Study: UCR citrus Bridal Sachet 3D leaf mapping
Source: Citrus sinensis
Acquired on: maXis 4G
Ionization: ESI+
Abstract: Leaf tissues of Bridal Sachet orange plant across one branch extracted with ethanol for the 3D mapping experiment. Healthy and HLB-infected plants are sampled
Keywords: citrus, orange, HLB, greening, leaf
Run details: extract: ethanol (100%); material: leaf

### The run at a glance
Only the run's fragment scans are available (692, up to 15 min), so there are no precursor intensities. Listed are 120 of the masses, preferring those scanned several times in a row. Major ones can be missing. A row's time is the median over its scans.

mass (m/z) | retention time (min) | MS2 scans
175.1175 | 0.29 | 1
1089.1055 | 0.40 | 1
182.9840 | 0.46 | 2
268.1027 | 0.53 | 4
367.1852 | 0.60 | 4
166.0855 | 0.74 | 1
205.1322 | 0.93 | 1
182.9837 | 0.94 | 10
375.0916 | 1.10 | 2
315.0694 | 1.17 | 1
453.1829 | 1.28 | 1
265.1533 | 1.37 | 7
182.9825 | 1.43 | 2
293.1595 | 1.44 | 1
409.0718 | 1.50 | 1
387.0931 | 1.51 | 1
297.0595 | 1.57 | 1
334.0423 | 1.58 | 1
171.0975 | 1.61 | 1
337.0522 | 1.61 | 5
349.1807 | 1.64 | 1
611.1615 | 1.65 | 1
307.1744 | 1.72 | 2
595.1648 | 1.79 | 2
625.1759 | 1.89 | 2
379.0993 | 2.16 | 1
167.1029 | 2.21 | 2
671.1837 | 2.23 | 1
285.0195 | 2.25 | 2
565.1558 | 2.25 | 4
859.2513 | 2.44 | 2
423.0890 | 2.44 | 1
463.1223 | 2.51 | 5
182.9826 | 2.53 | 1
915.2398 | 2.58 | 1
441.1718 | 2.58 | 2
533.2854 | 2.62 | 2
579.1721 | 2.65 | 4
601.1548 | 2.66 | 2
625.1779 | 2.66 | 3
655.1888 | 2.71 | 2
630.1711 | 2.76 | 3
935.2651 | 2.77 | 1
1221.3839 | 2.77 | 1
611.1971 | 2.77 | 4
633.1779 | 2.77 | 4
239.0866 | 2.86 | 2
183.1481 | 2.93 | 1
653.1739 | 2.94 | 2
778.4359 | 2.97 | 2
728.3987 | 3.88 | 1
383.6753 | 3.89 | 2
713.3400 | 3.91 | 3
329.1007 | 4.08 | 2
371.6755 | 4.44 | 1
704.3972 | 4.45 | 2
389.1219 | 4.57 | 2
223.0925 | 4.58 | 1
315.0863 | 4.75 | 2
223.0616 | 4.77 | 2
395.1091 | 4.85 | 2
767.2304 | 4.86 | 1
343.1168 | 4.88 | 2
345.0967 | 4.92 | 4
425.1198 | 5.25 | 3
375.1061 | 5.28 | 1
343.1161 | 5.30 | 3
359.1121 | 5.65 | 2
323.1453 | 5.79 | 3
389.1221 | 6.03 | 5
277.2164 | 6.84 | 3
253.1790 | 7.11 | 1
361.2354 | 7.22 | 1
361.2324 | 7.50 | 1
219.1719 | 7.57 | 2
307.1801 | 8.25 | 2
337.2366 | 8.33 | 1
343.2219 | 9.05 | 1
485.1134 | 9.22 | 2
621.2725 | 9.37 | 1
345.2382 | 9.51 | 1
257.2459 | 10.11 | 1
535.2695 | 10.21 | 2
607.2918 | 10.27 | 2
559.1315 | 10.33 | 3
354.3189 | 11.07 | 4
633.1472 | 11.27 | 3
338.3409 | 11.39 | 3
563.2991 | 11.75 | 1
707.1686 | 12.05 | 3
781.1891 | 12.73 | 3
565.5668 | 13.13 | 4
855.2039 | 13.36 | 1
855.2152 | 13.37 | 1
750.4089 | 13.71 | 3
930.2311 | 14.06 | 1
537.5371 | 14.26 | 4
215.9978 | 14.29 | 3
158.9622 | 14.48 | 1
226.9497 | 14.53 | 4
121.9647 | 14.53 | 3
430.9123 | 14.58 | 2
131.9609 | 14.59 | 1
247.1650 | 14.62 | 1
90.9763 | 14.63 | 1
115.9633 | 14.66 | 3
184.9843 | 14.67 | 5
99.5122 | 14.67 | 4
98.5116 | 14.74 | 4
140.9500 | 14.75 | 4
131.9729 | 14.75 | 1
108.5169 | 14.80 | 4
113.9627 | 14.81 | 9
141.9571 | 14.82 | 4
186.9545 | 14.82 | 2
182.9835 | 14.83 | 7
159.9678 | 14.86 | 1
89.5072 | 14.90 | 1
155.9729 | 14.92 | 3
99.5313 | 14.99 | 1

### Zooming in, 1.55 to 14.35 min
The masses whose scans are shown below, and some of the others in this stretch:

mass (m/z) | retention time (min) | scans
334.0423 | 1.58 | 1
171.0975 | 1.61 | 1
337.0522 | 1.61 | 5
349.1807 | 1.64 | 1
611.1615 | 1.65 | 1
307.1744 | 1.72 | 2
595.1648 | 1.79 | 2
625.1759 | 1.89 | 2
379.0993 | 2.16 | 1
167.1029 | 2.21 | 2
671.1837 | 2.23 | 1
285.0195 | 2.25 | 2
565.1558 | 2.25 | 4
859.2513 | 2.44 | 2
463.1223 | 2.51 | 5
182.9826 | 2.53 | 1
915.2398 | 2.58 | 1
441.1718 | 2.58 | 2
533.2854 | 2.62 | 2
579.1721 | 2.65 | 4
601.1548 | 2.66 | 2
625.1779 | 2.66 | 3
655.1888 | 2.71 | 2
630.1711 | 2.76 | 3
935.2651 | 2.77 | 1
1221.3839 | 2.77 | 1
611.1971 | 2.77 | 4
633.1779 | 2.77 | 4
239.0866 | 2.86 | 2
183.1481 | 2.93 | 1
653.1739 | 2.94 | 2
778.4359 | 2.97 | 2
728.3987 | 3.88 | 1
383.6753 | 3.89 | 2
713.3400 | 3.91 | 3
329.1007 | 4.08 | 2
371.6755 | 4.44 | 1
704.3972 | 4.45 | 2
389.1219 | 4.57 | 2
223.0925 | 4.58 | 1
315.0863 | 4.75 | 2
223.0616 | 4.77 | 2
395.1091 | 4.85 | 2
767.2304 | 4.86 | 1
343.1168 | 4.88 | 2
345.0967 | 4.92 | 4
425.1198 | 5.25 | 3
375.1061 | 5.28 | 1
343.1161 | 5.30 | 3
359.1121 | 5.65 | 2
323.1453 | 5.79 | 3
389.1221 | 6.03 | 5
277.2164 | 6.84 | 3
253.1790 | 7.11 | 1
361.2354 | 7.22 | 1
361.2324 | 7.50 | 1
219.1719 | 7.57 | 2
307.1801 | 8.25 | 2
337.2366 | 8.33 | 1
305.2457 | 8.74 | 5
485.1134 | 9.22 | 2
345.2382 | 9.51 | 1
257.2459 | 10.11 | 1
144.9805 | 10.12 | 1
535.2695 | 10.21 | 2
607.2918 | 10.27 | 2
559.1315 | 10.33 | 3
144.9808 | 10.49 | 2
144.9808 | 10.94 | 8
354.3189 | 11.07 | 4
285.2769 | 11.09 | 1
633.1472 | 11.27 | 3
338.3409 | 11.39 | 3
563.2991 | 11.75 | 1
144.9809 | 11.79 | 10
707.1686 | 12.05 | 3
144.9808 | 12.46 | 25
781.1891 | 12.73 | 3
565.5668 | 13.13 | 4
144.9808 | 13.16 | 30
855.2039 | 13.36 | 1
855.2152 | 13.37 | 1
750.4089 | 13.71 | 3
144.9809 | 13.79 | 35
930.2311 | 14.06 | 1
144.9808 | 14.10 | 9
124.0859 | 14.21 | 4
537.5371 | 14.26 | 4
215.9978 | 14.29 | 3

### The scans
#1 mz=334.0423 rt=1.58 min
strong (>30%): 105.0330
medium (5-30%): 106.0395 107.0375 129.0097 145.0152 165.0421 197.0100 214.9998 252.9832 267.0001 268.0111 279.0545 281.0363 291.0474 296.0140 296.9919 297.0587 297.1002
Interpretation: Unassigned.

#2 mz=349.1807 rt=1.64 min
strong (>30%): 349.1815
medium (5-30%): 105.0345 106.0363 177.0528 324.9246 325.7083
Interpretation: Tentative composition C14H30NaO8+. Another ion of the same compound would help confirm this.

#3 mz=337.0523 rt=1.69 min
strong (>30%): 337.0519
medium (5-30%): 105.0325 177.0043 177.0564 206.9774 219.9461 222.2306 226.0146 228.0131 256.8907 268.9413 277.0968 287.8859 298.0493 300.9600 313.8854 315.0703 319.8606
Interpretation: Ion formula C13H14NaO9+; adduct and structure open. Another ion of the same compound would help confirm this.

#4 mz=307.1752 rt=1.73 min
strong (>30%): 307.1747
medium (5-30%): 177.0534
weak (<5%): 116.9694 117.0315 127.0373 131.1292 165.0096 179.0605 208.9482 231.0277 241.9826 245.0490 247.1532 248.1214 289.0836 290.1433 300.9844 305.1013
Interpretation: Likely formula C15H22N4O3 ([M+H]+, ion C15H23N4O3+). Confidence 0.79.
Possible structures for C15H22N4O3 [M+H]+ (probability):
- Feruloyl agmatine, COc1cc(C=CC(=O)NCCCCNC(=N)N)ccc1O (0.15)
- something else (0.85)
Peaks:
- 131.1292 = C5H15N4+
- 177.0534 = C10H9O3+
- 247.1532 = C13H19N4O+
- 307.1747 = C15H23N4O3+ precursor

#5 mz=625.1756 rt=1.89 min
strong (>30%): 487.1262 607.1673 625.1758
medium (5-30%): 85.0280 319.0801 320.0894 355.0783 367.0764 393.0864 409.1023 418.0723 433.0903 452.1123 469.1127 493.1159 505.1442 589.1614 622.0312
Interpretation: Tentative composition C28H33O16+. Confidence 0.67.
Peaks:
- 85.0280 = C4H5O2+
- 319.0801 = C16H15O7+
- 355.0783 = C19H15O7+
- 367.0764 = C20H15O7+
- 393.0864 = C11H21O15+
- 469.1127 = C17H25O15+
- 607.1673 = C28H31O15+
- 625.1758 = C28H33O16+ precursor

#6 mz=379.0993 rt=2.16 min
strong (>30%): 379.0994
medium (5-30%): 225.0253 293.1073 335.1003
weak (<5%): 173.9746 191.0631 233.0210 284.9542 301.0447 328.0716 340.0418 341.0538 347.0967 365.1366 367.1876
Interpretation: Ion formula C16H20NaO9+; adduct and structure open. Another ion of the same compound would help confirm this.

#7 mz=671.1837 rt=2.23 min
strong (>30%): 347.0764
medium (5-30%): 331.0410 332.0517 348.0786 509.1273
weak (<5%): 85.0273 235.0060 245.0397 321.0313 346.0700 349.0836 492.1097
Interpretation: Likely formula C29H34O18 ([M+H]+, ion C29H35O18+). Confidence 0.93.
Possible structures for C29H34O18 [M+H]+ (probability):
- COc1cc(-c2oc3cc(O)c(OC)c(O)c3c(=O)c2OC2OC(COC3OC(CO)C(O)C(O)C3O)C(O)C(O)C2O)ccc1O (0.08)
- Limocitrin 3-O-sophoroside, COc1cc(-c2oc3c(OC)c(O)cc(O)c3c(=O)c2OC2OC(CO)C(O)C(O)C2OC2OC(CO)C(O)C(O)C2O)ccc1O (0.03)
- COc1cc(-c2oc3c(OC)c(O)cc(O)c3c(=O)c2OC2OC(COC3OC(CO)C(O)C(O)C3O)C(O)C(O)C2O)ccc1O (in silico) (0.03)
- something else (0.86)
Peaks:
- 85.0273 = C4H5O2+
- 235.0060 = C7H7O9+
- 347.0764 = C17H15O8+
- 509.1273 = C23H25O13+

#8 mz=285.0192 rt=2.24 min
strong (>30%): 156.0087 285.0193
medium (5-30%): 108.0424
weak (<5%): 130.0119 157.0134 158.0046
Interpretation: Likely Sulfachloropyridazine, Nc1ccc(S(=O)(=O)Nc2ccc(Cl)nn2)cc1 (C10H9ClN4O2S, [M+H]+). Confidence 0.87.
Possible structures for C10H9ClN4O2S [M+H]+ (probability):
- Sulfachloropyridazine, Nc1ccc(S(=O)(=O)Nc2ccc(Cl)nn2)cc1 (0.87)
- Sulfaclozine, Nc1ccc(S(=O)(=O)Nc2cncc(Cl)n2)cc1 (0.04)
- something else (0.09)

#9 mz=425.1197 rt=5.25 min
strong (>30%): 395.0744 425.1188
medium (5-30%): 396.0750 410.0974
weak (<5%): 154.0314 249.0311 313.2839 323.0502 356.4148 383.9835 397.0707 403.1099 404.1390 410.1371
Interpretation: Likely formula C21H22O8 ([M+Na]+, ion C21H22NaO8+). This scan alone may not settle the call. Confidence 0.80.
Peaks:
- 323.0502 = C16H12NaO6+
- 395.0744 = C19H16NaO8+
- 425.1188 = C21H22NaO8+ precursor

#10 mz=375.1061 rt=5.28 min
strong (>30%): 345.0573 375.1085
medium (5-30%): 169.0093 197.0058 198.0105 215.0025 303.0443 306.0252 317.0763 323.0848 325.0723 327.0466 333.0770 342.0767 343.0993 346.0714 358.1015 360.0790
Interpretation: Likely formula C19H18O8 ([M+H]+, ion C19H19O8+). Confidence 0.86.
Possible structures for C19H18O8 [M+H]+ (probability):
- Hymenoxin, COc1ccc(-c2cc(=O)c3c(O)c(OC)c(O)c(OC)c3o2)cc1OC (0.22)
- COc1ccc(O)cc1-c1cc(=O)c2c(O)c(OC)c(OC)c(OC)c2o1 (0.08)
- COc1cc(-c2cc(=O)c3c(OC)c(O)c(OC)c(OC)c3o2)ccc1O (0.06)
- COc1ccc(-c2cc(=O)c3c(OC)c(O)c(O)c(OC)c3o2)cc1OC (0.05)
- skullcapflavone II, COc1cccc(O)c1-c1cc(=O)c2c(O)c(OC)c(OC)c(OC)c2o1 (0.05)
- something else (0.54)
Peaks:
- 197.0058 = C8H5O6+
- 325.0723 = C18H13O6+
- 327.0466 = C17H11O7+
- 345.0573 = C17H13O8+
- 375.1085 = C19H19O8+ precursor

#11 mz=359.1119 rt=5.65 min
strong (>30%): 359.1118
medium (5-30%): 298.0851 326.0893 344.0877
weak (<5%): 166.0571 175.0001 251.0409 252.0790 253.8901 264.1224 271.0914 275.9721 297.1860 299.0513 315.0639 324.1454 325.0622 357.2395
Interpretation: Ion formula C19H19O7+; adduct and structure open. This scan alone may not settle the call.

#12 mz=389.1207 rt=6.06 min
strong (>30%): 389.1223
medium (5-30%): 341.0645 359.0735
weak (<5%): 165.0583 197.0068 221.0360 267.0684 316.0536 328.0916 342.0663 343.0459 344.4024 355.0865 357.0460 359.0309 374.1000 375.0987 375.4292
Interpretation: Likely formula C20H20O8 ([M+H]+, ion C20H21O8+). Confidence 0.80.
Peaks:
- 197.0068 = C8H5O6+
- 341.0645 = C18H13O7+
- 359.0735 = C18H15O8+
- 389.1223 = C20H21O8+ precursor

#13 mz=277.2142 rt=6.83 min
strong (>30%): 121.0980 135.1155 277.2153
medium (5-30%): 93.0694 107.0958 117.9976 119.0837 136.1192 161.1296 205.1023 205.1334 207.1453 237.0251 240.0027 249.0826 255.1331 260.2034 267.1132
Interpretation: Ion formula C18H29O2+; adduct and structure open. This scan alone may not settle the call.

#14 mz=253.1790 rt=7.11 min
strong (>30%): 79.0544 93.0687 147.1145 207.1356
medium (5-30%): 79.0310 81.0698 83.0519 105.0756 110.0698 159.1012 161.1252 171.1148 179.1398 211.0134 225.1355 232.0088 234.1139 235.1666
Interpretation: Likely formula C15H24O3 ([M+H]+, ion C15H25O3+). Confidence 0.75.
Peaks:
- 79.0544 = C6H7+
- 81.0698 = C6H9+
- 93.0687 = C7H9+
- 159.1012 = C8H15O3+
- 171.1148 = C13H15+
- 207.1356 = C13H19O2+
- 235.1666 = C15H23O2+

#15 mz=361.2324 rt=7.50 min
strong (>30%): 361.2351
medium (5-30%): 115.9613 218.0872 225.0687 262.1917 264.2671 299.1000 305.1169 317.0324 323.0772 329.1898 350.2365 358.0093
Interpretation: Tentative composition C20H34NaO4+. Another ion of the same compound would help confirm this.

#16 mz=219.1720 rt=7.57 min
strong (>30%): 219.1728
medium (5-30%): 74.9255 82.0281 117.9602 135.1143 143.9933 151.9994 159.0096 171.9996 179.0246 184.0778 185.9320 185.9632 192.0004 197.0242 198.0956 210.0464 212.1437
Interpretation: Tentative composition C15H23O+. This scan alone may not settle the call.

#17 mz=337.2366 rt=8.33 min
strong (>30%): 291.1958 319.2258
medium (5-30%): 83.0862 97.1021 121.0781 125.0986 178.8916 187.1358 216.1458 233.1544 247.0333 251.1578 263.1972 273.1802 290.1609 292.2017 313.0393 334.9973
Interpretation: Likely formula C20H32O4 ([M+H]+, ion C20H33O4+). Confidence 0.76.
Peaks:
- 83.0862 = C6H11+
- 97.1021 = C7H13+
- 233.1544 = C15H21O2+
- 263.1972 = C17H27O2+
- 291.1958 = C18H27O3+
- 319.2258 = C20H31O3+

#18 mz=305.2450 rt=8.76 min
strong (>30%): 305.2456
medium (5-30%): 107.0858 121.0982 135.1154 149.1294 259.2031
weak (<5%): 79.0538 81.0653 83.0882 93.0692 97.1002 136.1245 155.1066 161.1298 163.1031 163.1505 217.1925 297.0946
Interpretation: Tentative composition C20H33O2+.

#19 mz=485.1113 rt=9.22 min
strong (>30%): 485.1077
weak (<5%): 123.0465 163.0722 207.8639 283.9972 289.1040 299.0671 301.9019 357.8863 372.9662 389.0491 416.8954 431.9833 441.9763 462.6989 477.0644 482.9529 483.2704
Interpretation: Tentative composition C23H21F3N2NaO3S+. Another ion of the same compound would help confirm this.

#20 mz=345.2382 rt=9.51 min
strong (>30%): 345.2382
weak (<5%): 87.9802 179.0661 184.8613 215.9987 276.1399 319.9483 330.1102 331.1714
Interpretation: Ion formula C20H34NaO3+; adduct and structure open. Another ion of the same compound would help confirm this.

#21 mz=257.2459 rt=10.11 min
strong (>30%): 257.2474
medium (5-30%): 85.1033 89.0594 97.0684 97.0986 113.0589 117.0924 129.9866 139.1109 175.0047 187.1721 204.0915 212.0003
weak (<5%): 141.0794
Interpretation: Tentative composition C16H33O2+.

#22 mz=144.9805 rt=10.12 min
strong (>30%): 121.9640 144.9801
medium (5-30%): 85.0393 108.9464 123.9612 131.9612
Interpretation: Tentative composition C2H7ClO3P+. This scan alone may not settle the call. Much of the strong signal is not assigned to this ion.

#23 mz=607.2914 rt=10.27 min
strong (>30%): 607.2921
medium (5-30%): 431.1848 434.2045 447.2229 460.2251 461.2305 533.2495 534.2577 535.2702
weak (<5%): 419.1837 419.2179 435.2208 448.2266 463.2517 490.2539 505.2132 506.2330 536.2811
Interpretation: Likely formula C36H38N4O5 ([M+H]+, ion C36H39N4O5+). This scan alone may not settle the call. Confidence 0.76.
Peaks:
- 434.2045 = C25H28N3O4+
- 447.2229 = C27H31N2O4+
- 448.2266 = C31H30NO2+
- 463.2517 = C30H31N4O+
- 490.2539 = C30H36NO5+
- 506.2330 = C33H32NO4+
- 533.2495 = C33H33N4O3+
- 534.2577 = C35H36NO4+
- 535.2702 = C33H35N4O3+
- 536.2811 = C35H38NO4+
- 607.2921 = C36H39N4O5+ precursor

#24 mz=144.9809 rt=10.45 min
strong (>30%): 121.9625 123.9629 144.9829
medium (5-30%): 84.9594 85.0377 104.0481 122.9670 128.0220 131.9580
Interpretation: Reads as inorganic or metal-containing ion. Confidence 0.80.

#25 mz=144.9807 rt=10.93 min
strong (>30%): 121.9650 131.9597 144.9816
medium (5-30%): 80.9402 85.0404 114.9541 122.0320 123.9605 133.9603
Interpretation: Tentative composition C2H7ClO3P+. This scan alone may not settle the call. Much of the strong signal is not assigned to this ion.

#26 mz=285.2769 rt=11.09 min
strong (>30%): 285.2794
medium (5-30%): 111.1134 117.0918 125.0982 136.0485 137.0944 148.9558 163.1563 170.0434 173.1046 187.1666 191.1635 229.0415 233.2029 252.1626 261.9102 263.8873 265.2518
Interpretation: Ion formula C18H37O2+; adduct and structure open. This scan alone may not settle the call.

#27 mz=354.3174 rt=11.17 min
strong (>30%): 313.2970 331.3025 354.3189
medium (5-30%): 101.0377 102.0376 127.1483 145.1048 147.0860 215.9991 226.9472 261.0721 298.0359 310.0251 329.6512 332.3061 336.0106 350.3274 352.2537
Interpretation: Unknown.

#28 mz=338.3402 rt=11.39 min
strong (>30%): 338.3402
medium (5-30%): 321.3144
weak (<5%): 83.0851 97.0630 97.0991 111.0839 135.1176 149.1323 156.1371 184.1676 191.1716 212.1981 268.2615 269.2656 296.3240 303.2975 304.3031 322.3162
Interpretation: Probably FA 22:1 amide, C22H43NO, as [M+H]+. Confidence 0.89.
Peaks:
- 83.0851 = C6H11+
- 97.0630 = C6H9O+
- 135.1176 = C10H15+
- 149.1323 = C11H17+
- 156.1371 = C9H18NO+
- 184.1676 = C11H22NO+
- 212.1981 = C13H26NO+
- 268.2615 = C17H34NO+
- 321.3144 = C22H41O+
- 338.3402 = C22H44NO+ precursor

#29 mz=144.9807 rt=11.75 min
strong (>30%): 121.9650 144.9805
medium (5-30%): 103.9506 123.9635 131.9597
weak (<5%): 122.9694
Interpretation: Reads as inorganic or metal-containing ion. Confidence 0.80.

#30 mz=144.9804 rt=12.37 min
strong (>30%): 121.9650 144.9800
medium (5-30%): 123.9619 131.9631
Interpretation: Reads as inorganic or metal-containing ion. Confidence 0.80.

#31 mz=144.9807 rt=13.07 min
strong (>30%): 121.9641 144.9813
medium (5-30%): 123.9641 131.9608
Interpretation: Reads as inorganic or metal-containing ion. Confidence 0.80.

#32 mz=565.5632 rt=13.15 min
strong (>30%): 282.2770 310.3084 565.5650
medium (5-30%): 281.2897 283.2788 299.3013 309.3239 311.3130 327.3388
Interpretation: Likely N-[2-(hexadecanoylamino)ethyl]octadecanamide, CCCCCCCCCCCCCCCCCC(=O)NCCNC(=O)CCCCCCCCCCCCCCC or a close isomer (C36H72N2O2, [M+H]+). This scan alone may not settle the call. Confidence 0.74.
Peaks:
- 282.2770 = C18H36NO+
- 309.3239 = C20H41N2+
- 310.3084 = C20H40NO+
- 327.3388 = C20H43N2O+
- 565.5650 = C36H73N2O2+ precursor

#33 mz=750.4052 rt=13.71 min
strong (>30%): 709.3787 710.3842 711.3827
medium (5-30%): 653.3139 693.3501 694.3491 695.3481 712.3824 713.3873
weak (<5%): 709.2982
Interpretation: Formula candidates: C39H60NO13+ 0.17.

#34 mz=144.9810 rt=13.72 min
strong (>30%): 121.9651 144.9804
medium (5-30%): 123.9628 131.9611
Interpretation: Reads as inorganic or metal-containing ion. Confidence 0.80.

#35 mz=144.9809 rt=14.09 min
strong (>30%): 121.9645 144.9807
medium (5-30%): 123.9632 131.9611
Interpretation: Reads as inorganic or metal-containing ion. Confidence 0.80.

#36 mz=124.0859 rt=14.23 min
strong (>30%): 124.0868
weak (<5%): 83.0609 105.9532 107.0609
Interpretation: Tentative composition C6H10N3+. This scan alone may not settle the call. Confidence 0.84.
Peaks:
- 83.0609 = C4H7N2+
- 107.0609 = C6H7N2+
- 124.0868 = C6H10N3+ precursor

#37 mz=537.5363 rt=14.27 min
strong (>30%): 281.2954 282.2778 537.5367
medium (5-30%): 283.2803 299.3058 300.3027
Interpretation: Tentatively N-[2-(hexadecanoylamino)ethyl]hexadecanamide, CCCCCCCCCCCCCCCC(=O)NCCNC(=O)CCCCCCCCCCCCCCC or a related isomer (C34H68N2O2, [M+H]+). Confidence 0.66.
Peaks:
- 281.2954 = C18H37N2+
- 282.2778 = C18H36NO+
- 299.3058 = C18H39N2O+
- 537.5367 = C34H69N2O2+ precursor

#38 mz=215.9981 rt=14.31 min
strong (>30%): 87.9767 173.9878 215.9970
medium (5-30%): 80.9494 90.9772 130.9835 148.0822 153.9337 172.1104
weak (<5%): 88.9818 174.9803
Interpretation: Reads as inorganic or metal-containing ion. This scan alone may not settle the call. Confidence 0.77.

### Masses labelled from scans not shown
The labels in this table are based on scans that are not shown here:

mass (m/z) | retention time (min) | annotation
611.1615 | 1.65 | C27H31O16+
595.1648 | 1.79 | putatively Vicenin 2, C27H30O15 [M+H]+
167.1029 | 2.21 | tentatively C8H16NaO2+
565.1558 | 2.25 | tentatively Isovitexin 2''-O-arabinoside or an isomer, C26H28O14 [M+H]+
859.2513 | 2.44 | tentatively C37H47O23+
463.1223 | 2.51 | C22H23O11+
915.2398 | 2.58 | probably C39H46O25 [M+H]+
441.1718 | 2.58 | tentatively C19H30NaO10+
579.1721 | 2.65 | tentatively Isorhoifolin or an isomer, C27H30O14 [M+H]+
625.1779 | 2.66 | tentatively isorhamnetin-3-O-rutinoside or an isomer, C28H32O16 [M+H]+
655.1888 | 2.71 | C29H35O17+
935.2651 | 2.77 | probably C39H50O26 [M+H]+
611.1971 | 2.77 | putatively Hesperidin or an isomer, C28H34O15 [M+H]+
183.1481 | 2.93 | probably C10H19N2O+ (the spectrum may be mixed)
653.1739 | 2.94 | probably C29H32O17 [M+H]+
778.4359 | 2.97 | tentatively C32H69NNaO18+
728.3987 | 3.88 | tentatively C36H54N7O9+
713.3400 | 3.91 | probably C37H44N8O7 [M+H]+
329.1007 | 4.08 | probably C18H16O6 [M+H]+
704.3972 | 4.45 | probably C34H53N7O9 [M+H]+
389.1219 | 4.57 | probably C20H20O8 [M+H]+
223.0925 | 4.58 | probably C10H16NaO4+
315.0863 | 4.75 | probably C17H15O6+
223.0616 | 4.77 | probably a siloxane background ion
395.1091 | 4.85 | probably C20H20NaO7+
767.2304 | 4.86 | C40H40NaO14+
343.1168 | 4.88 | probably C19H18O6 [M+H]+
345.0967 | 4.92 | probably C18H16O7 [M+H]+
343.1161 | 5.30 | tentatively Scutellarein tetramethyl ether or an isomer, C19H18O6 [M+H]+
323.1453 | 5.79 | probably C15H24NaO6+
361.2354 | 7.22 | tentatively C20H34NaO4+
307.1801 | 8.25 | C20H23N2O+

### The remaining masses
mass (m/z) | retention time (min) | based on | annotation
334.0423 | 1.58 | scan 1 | unlabelled
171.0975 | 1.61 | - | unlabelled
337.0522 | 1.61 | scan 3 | probably C13H14NaO9+
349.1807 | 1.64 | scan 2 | tentatively C14H30NaO8+
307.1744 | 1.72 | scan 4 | probably C15H22N4O3 [M+H]+
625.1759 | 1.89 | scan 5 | tentatively C28H33O16+
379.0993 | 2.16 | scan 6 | probably C16H20NaO9+
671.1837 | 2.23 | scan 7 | probably C29H34O18 [M+H]+
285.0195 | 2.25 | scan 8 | likely Sulfachloropyridazine, C10H9ClN4O2S [M+H]+, often an added standard
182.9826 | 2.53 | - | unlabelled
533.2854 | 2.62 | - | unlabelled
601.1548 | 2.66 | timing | probably [M+Na]+ of the molecule that gives 579.1721 (tentatively Isorhoifolin or an isomer)
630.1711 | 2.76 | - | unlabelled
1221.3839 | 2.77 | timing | probably [2M+H]+ of the molecule that gives 611.1971 (putatively Hesperidin or an isomer)
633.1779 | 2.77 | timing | probably [M+Na]+ of the molecule that gives 611.1971 (putatively Hesperidin or an isomer)
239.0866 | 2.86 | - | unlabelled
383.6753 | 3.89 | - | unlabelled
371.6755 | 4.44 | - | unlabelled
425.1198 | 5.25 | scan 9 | probably C21H22O8 [M+Na]+
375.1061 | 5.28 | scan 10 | probably C19H18O8 [M+H]+
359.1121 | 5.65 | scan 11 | probably C19H19O7+
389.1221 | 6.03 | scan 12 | probably C20H20O8 [M+H]+
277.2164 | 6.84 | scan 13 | probably C18H29O2+
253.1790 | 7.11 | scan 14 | probably C15H24O3 [M+H]+
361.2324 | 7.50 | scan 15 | tentatively C20H34NaO4+
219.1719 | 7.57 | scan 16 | tentatively C15H23O+
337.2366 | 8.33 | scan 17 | probably C20H32O4 [M+H]+
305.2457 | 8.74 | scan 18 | tentatively C20H33O2+
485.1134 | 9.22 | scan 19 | tentatively C23H21F3N2NaO3S+
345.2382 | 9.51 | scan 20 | probably C20H34NaO3+
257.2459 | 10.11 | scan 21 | tentatively C16H33O2+
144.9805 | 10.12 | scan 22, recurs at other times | tentatively C2H7ClO3P+ (the spectrum may be mixed) (perhaps background, or a peak's tail)
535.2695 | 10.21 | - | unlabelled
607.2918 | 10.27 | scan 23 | probably C36H38N4O5 [M+H]+
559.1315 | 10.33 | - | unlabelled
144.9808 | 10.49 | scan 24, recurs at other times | probably an inorganic or metal-containing ion (perhaps background, or a peak's tail)
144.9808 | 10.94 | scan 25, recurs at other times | tentatively C2H7ClO3P+ (the spectrum may be mixed) (perhaps background, or a peak's tail)
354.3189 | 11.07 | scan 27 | unlabelled
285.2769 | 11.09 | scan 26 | probably C18H37O2+
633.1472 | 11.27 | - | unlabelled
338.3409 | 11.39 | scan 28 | likely FA 22:1 amide, C22H43NO [M+H]+, usually a lab contaminant
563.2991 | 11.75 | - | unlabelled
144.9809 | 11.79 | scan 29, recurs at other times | probably an inorganic or metal-containing ion (perhaps background, or a peak's tail)
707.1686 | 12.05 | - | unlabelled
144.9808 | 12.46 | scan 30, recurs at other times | probably an inorganic or metal-containing ion (perhaps background, or a peak's tail)
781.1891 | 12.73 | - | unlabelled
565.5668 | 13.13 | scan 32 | likely N-[2-(hexadecanoylamino)ethyl]octadecanamide or an isomer, C36H72N2O2 [M+H]+, usually a lab contaminant
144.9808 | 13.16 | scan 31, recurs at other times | probably an inorganic or metal-containing ion (perhaps background, or a peak's tail)
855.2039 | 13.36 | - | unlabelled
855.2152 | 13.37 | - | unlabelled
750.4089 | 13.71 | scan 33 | unlabelled
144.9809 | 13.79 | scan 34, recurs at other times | probably an inorganic or metal-containing ion (perhaps background, or a peak's tail)
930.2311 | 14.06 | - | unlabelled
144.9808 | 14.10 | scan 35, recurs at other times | probably an inorganic or metal-containing ion (perhaps background, or a peak's tail)
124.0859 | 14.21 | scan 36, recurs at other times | tentatively C6H10N3+ (perhaps background, or a peak's tail)
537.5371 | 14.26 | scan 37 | tentatively N-[2-(hexadecanoylamino)ethyl]hexadecanamide or an isomer, C34H68N2O2 [M+H]+, usually a lab contaminant
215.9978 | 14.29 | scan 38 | probably an inorganic or metal-containing ion

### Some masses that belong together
- At 2.65 min, 2 masses probably come from one molecule, tentatively Isorhoifolin or an isomer (C27H30O14): 579.1721 [M+H]+ and 601.1548 [M+Na]+.
- At 2.77 min, 3 masses probably come from one molecule, putatively Hesperidin or an isomer (C28H34O15): 611.1971 [M+H]+, 633.1779 [M+Na]+ and 1221.3839 [2M+H]+.